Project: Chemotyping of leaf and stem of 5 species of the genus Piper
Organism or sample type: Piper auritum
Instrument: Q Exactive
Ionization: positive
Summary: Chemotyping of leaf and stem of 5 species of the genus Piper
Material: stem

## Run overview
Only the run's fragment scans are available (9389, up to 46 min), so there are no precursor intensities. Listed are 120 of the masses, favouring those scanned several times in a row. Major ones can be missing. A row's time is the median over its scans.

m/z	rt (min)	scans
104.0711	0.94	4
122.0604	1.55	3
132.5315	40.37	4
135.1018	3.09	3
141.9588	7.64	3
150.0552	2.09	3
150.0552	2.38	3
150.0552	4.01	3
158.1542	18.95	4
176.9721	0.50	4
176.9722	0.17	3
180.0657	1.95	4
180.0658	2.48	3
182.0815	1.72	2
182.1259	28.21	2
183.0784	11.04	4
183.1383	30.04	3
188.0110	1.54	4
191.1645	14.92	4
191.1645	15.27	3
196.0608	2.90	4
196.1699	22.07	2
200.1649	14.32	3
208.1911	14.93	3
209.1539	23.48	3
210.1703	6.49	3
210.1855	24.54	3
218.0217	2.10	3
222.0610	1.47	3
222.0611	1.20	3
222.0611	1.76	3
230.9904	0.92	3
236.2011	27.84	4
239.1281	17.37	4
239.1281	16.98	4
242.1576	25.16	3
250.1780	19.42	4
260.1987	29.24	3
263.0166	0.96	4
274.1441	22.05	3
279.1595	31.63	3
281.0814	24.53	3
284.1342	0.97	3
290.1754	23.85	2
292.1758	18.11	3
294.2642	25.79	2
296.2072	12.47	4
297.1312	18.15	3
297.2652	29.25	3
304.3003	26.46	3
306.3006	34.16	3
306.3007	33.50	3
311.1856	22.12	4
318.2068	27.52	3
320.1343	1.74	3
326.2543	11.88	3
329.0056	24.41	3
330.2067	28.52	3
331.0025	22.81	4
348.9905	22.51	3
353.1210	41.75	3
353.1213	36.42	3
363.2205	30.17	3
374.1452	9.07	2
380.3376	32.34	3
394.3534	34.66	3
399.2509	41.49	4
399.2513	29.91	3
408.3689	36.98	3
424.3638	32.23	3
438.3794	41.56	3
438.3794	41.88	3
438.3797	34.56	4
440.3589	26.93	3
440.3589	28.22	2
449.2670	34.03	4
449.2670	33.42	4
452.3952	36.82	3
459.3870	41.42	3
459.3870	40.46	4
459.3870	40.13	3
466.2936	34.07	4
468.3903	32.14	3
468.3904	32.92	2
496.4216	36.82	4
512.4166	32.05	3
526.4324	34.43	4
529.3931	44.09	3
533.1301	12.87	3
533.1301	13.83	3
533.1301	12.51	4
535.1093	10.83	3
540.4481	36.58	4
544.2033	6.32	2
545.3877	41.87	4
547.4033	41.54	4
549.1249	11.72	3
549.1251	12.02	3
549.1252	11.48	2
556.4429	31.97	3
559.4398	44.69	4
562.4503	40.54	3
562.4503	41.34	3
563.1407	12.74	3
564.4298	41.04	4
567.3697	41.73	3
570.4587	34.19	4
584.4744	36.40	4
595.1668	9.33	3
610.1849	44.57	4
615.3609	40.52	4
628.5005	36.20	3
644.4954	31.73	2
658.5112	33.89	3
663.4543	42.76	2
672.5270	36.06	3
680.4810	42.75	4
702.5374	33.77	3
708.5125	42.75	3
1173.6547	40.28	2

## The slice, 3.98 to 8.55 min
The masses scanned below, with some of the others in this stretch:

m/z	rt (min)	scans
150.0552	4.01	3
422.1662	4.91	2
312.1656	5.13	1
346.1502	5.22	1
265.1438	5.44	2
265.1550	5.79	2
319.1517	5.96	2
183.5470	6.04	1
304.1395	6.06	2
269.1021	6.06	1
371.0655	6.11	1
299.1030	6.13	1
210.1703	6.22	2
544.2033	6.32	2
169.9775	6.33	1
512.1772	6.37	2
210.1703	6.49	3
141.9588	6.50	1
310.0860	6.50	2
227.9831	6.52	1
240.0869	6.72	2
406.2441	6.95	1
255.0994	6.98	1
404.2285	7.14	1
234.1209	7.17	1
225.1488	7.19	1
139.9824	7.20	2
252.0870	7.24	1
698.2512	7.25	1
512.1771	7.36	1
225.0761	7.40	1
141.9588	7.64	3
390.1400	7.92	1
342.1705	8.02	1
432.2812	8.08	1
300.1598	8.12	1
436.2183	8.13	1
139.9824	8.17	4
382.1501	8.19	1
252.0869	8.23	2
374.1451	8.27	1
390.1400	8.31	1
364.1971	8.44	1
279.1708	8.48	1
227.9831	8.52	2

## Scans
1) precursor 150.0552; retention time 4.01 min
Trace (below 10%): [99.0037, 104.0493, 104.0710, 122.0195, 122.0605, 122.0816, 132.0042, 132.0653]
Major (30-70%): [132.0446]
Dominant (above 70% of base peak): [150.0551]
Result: Composition C8H8NO2+; not identified further.
Annotated peaks:
  104.0493 C7H6N+ (CH2O2 lost)
  122.0605 C7H8NO+ (CO lost)
  132.0446 C8H6NO+ (H2O lost)
  150.0551 precursor
Possible structures for C8H7NO2 [M+H]+ (probability):
  3H-indole-2,3-diol, OC1=Nc2ccccc2C1O 0.30
  2-oxo-N-phenylacetamide, O=CC(=O)Nc1ccccc1 0.04
  not listed 0.66

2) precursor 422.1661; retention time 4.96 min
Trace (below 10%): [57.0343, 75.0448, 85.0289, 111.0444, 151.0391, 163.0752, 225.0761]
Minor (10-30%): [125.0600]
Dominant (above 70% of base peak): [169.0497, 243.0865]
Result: C17H28NO11+; most likely C17H24O11 as [M+NH4]+. No structure assigned.
Annotated peaks:
  57.0343 C3H5O+
  75.0448 C3H7O2+
  125.0600 C7H9O2+
  151.0391 C8H7O3+
  169.0497 C8H9O4+
  225.0761 C11H13O5+
  243.0865 C11H15O6+
Possible structures for C17H24O11 [M+NH4]+ (probability):
  COc1cc(C(=O)OCC(O)CO)ccc1OC1OC(CO)C(O)C(O)C1O (in silico) 0.15
  COc1cc(C(=O)O)ccc1OC(CO)COC1OC(CO)C(O)C(O)C1O (in silico) 0.05
  not listed 0.80

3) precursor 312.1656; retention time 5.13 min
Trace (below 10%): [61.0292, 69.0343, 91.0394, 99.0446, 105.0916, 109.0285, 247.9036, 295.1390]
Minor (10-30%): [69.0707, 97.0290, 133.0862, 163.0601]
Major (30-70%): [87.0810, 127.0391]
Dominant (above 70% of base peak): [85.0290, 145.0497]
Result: C12H26NO8+; most likely C12H22O8 as [M+NH4]+. No structure assigned.
Annotated peaks:
  61.0292 C2H5O2+
  69.0343 C4H5O+
  69.0707 C5H9+
  85.0290 C4H5O2+
  87.0810 C5H11O+
  91.0394 C3H7O3+
  97.0290 C5H5O2+
  99.0446 C5H7O2+
  105.0916 C5H13O2+
  109.0285 C6H5O2+
  127.0391 C6H7O3+
  133.0862 C6H13O3+
  145.0497 C6H9O4+
  163.0601 C6H11O5+
  295.1390 C12H23O8+ (NH3 lost)

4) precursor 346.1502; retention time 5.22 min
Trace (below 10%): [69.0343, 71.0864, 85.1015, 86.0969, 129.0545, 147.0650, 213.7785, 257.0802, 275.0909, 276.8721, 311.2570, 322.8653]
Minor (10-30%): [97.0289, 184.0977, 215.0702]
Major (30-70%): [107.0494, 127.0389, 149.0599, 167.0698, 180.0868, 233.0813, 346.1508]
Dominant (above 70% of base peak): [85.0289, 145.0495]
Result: Composition C15H24NO8+; not identified further.
Annotated peaks:
  69.0343 C4H5O+
  71.0864 C5H11+
  85.0289 C4H5O2+
  85.1015 C6H13+
  97.0289 C5H5O2+
  107.0494 C7H7O+
  127.0389 C6H7O3+
  129.0545 C6H9O3+
  145.0495 C6H9O4+
  147.0650 C6H11O4+
  149.0599 C9H9O2+
  167.0698 C9H11O3+
  180.0868 C6H14NO5+
  184.0977 C9H14NO3+
  215.0702 C13H11O3+
  233.0813 C13H13O4+
  257.0802 C15H13O4+
  275.0909 C15H15O5+
  346.1508 precursor

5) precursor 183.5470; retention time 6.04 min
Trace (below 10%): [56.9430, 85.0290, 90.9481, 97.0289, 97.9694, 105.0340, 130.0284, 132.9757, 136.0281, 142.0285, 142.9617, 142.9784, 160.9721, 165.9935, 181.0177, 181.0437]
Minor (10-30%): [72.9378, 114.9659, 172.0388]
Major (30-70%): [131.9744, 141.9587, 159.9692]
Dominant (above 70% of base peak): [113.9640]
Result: Reads as inorganic or metal-containing ion.

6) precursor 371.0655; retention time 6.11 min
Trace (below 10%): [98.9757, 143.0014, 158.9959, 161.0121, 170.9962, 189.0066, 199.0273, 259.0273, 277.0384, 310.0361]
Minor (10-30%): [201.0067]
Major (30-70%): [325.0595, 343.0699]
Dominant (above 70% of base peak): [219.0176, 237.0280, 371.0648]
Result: Losses from the precursor: CO to 343.0699, CH2O2 to 325.0595.

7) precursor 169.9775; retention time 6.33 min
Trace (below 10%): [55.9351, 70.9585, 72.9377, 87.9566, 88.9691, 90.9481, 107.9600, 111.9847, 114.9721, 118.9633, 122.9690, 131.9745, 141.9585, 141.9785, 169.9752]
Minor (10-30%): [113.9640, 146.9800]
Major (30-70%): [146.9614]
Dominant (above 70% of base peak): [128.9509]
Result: Reads as inorganic or metal-containing ion.

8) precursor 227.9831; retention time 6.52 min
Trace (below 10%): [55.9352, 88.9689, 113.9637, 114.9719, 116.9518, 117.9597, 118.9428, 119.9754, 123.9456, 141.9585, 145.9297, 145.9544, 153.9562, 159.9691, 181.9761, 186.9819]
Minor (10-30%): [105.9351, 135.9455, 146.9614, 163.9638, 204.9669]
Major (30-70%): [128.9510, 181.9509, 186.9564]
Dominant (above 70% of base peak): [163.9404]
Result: Reads as inorganic or metal-containing ion.

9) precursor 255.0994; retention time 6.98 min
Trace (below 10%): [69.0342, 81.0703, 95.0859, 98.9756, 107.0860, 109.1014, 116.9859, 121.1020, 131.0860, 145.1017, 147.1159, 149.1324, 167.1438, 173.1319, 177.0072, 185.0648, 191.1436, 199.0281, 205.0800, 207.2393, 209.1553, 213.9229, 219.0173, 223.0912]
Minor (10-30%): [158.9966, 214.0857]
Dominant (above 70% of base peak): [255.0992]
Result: Composition C14H16NaO3+; not identified further. This ion alone may not settle the call.

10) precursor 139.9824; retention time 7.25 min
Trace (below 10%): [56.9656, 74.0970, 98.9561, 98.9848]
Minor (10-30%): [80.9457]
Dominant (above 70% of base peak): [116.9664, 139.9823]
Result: Reads as inorganic or metal-containing ion. A better scan would help confirm this.

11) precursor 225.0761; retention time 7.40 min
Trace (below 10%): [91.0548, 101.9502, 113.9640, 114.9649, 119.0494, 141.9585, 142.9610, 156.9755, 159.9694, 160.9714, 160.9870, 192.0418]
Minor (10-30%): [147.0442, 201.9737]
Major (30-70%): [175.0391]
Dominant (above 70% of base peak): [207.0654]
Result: Likely Sinapic acid, COc1cc(C=CC(=O)O)cc(OC)c1O (C11H12O5, [M+H]+). Likely class: Cinnamic acids and derivatives.
Annotated peaks:
  119.0494 C8H7O+
  147.0442 C9H7O2+ coumaroyl acylium
  175.0391 C10H7O3+
  207.0654 C11H11O4+ (H2O lost)
Possible structures for C11H12O5 [M+H]+ (probability):
  Sinapic acid, COc1cc(C=CC(=O)O)cc(OC)c1O 0.83
  not listed 0.17

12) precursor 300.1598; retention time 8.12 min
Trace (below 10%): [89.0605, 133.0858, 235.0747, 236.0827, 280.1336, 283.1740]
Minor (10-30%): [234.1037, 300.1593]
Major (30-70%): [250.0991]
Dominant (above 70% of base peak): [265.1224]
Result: Tentatively COc1cc2c3c(c1OC)-c1ccccc1CC3OCC2 (C18H18O3, [M+NH4]+).
Annotated peaks:
  234.1037 C17H14O+•
  250.0991 C17H14O2+•
  265.1224 C18H17O2+ (H2O + NH3 lost)
  300.1593 precursor
Possible structures for C18H18O3 [M+NH4]+ (probability):
  COc1cc2c3c(c1OC)-c1ccccc1CC3OCC2 0.54
  not listed 0.46

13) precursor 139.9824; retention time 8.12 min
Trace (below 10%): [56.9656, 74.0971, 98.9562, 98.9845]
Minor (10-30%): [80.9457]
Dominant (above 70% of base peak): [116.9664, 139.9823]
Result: Reads as inorganic or metal-containing ion. A better scan would help confirm this.

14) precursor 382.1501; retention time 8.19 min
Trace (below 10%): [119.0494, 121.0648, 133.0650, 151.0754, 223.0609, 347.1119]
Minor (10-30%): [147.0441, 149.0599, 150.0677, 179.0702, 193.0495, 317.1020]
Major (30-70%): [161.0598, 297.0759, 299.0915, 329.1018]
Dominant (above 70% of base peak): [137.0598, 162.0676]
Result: Tentatively guaiacylglycerol-beta-vanillic acid ether, COc1cc(C(O)C(CO)Oc2ccc(C(=O)O)cc2OC)ccc1O (C18H20O8, [M+NH4]+).
Annotated peaks:
  119.0494 C8H7O+
  133.0650 C9H9O+
  137.0598 C8H9O2+
  147.0441 C9H7O2+
  149.0599 C9H9O2+
  150.0677 C9H10O2+•
  161.0598 C10H9O2+
  162.0676 C10H10O2+•
  179.0702 C10H11O3+
  193.0495 C10H9O4+
  223.0609 C11H11O5+
  297.0759 C17H13O5+
  299.0915 C17H15O5+
  317.1020 C17H17O6+
  329.1018 C18H17O6+ (2 H2O + NH3 lost)
  347.1119 C18H19O7+ (H2O + NH3 lost)
Possible structures for C18H20O8 [M+NH4]+ (probability):
  guaiacylglycerol-beta-vanillic acid ether, COc1cc(C(O)C(CO)Oc2ccc(C(=O)O)cc2OC)ccc1O 0.52
  COc1cc(C(=O)O)ccc1Oc1ccc(C(O)C(O)CO)cc1OC 0.07
  not listed 0.41

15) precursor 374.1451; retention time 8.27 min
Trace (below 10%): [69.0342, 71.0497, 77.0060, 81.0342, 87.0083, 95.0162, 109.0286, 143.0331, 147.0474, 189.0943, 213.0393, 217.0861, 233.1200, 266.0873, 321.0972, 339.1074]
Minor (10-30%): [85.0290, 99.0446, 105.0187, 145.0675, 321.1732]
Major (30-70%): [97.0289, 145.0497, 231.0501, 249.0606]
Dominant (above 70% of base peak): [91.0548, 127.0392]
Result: [M+NH4]+ of C16H20O9; a weak lead is O=C(O)CC(=O)OCC1OC(OCc2ccccc2)C(O)C(O)C1O or something close to it.
Annotated peaks:
  69.0342 C4H5O+
  81.0342 C5H5O+
  85.0290 C4H5O2+
  87.0083 C3H3O3+
  91.0548 C7H7+
  97.0289 C5H5O2+
  99.0446 C5H7O2+
  105.0187 C3H5O4+
  109.0286 C6H5O2+
  127.0392 C6H7O3+
  143.0331 C6H7O4+
  145.0497 C6H9O4+
  231.0501 C9H11O7+
  249.0606 C9H13O8+
  339.1074 C16H19O8+ (H2O + NH3 lost)
Possible structures for C16H20O9 [M+NH4]+ (probability):
  O=C(O)CC(=O)OCC1OC(OCc2ccccc2)C(O)C(O)C1O 0.32
  not listed 0.68

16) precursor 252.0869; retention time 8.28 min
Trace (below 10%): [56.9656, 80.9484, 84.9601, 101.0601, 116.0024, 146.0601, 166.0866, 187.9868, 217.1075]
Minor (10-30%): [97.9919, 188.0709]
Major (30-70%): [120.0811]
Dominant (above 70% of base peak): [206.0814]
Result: Likely n-carboxyacetyl-d-phenylalanine, O=C(O)CC(=O)NC(Cc1ccccc1)C(=O)O (C12H13NO5, [M+H]+).
Annotated peaks:
  120.0811 C8H10N+ phenylalanine immonium
  146.0601 C9H8NO+
  188.0709 C11H10NO2+ (CH2O2 + H2O lost)
  206.0814 C11H12NO3+ (CH2O2 lost)
Possible structures for C12H13NO5 [M+H]+ (probability):
  n-carboxyacetyl-d-phenylalanine, O=C(O)CC(=O)NC(Cc1ccccc1)C(=O)O 0.73
  not listed 0.27

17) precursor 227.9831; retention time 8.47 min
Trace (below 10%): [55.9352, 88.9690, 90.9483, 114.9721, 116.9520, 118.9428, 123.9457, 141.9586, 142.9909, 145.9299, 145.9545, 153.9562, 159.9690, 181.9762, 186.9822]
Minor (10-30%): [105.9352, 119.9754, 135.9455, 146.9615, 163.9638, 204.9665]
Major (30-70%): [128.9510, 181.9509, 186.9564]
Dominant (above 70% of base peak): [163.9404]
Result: Reads as inorganic or metal-containing ion.

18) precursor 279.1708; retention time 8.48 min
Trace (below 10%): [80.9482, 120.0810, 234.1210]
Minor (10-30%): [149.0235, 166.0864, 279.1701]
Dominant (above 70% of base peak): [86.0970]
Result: [M+H]+ of C15H22N2O3; a weak lead is H-Leu-Phe-OH, CC(C)CC(N)C(=O)NC(Cc1ccccc1)C(=O)O or something close to it.
Annotated peaks:
  86.0970 C5H12N+
  120.0810 C8H10N+
  149.0235 C8H5O3+
  166.0864 C9H12NO2+
  279.1701 precursor

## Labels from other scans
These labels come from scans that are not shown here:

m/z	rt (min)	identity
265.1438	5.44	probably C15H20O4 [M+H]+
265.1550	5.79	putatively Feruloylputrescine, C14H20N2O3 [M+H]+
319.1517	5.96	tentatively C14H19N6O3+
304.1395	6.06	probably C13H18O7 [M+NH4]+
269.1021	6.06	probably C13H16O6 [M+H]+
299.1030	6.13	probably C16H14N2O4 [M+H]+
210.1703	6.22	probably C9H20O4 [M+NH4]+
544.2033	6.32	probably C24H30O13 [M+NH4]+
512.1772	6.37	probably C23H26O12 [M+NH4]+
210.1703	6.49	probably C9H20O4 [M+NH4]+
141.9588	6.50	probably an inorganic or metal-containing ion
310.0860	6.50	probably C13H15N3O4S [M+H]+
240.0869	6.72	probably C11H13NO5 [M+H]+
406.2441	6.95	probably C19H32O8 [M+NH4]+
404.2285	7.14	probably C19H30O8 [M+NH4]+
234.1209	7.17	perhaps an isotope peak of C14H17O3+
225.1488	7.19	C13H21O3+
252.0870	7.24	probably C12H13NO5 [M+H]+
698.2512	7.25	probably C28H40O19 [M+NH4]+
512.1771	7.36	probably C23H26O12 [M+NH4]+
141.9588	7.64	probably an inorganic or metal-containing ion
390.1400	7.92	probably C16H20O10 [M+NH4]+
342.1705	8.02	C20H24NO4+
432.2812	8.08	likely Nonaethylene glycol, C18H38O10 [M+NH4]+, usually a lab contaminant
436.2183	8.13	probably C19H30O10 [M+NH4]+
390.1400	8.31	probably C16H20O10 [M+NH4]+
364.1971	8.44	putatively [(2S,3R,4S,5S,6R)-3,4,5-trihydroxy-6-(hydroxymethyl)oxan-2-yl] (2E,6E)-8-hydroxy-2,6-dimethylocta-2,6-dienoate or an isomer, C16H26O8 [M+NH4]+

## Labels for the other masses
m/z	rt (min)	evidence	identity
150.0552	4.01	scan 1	C8H8NO2+
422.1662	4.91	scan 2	probably C17H24O11 [M+NH4]+
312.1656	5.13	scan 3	probably C12H22O8 [M+NH4]+
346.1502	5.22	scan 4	C15H24NO8+
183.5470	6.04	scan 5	probably an inorganic or metal-containing ion
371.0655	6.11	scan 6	not assigned
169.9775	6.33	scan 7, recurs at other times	probably an inorganic or metal-containing ion (perhaps background, or a peak's tail)
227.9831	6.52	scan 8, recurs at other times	probably an inorganic or metal-containing ion (perhaps background, or a peak's tail)
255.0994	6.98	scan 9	probably C14H16NaO3+
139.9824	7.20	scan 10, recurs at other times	probably an inorganic or metal-containing ion (perhaps background, or a peak's tail)
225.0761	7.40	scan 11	likely Sinapic acid, C11H12O5 [M+H]+
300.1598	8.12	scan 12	tentatively COc1cc2c3c(c1OC)-c1ccccc1CC3OCC2, C18H18O3 [M+NH4]+
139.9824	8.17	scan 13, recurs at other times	probably an inorganic or metal-containing ion (perhaps background, or a peak's tail)
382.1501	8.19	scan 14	tentatively guaiacylglycerol-beta-vanillic acid ether, C18H20O8 [M+NH4]+
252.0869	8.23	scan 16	likely n-carboxyacetyl-d-phenylalanine, C12H13NO5 [M+H]+
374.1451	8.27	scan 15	tentatively O=C(O)CC(=O)OCC1OC(OCc2ccccc2)C(O)C(O)C1O or an isomer, C16H20O9 [M+NH4]+
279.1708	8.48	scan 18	tentatively H-Leu-Phe-OH or an isomer, C15H22N2O3 [M+H]+
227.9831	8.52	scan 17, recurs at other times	probably an inorganic or metal-containing ion (perhaps background, or a peak's tail)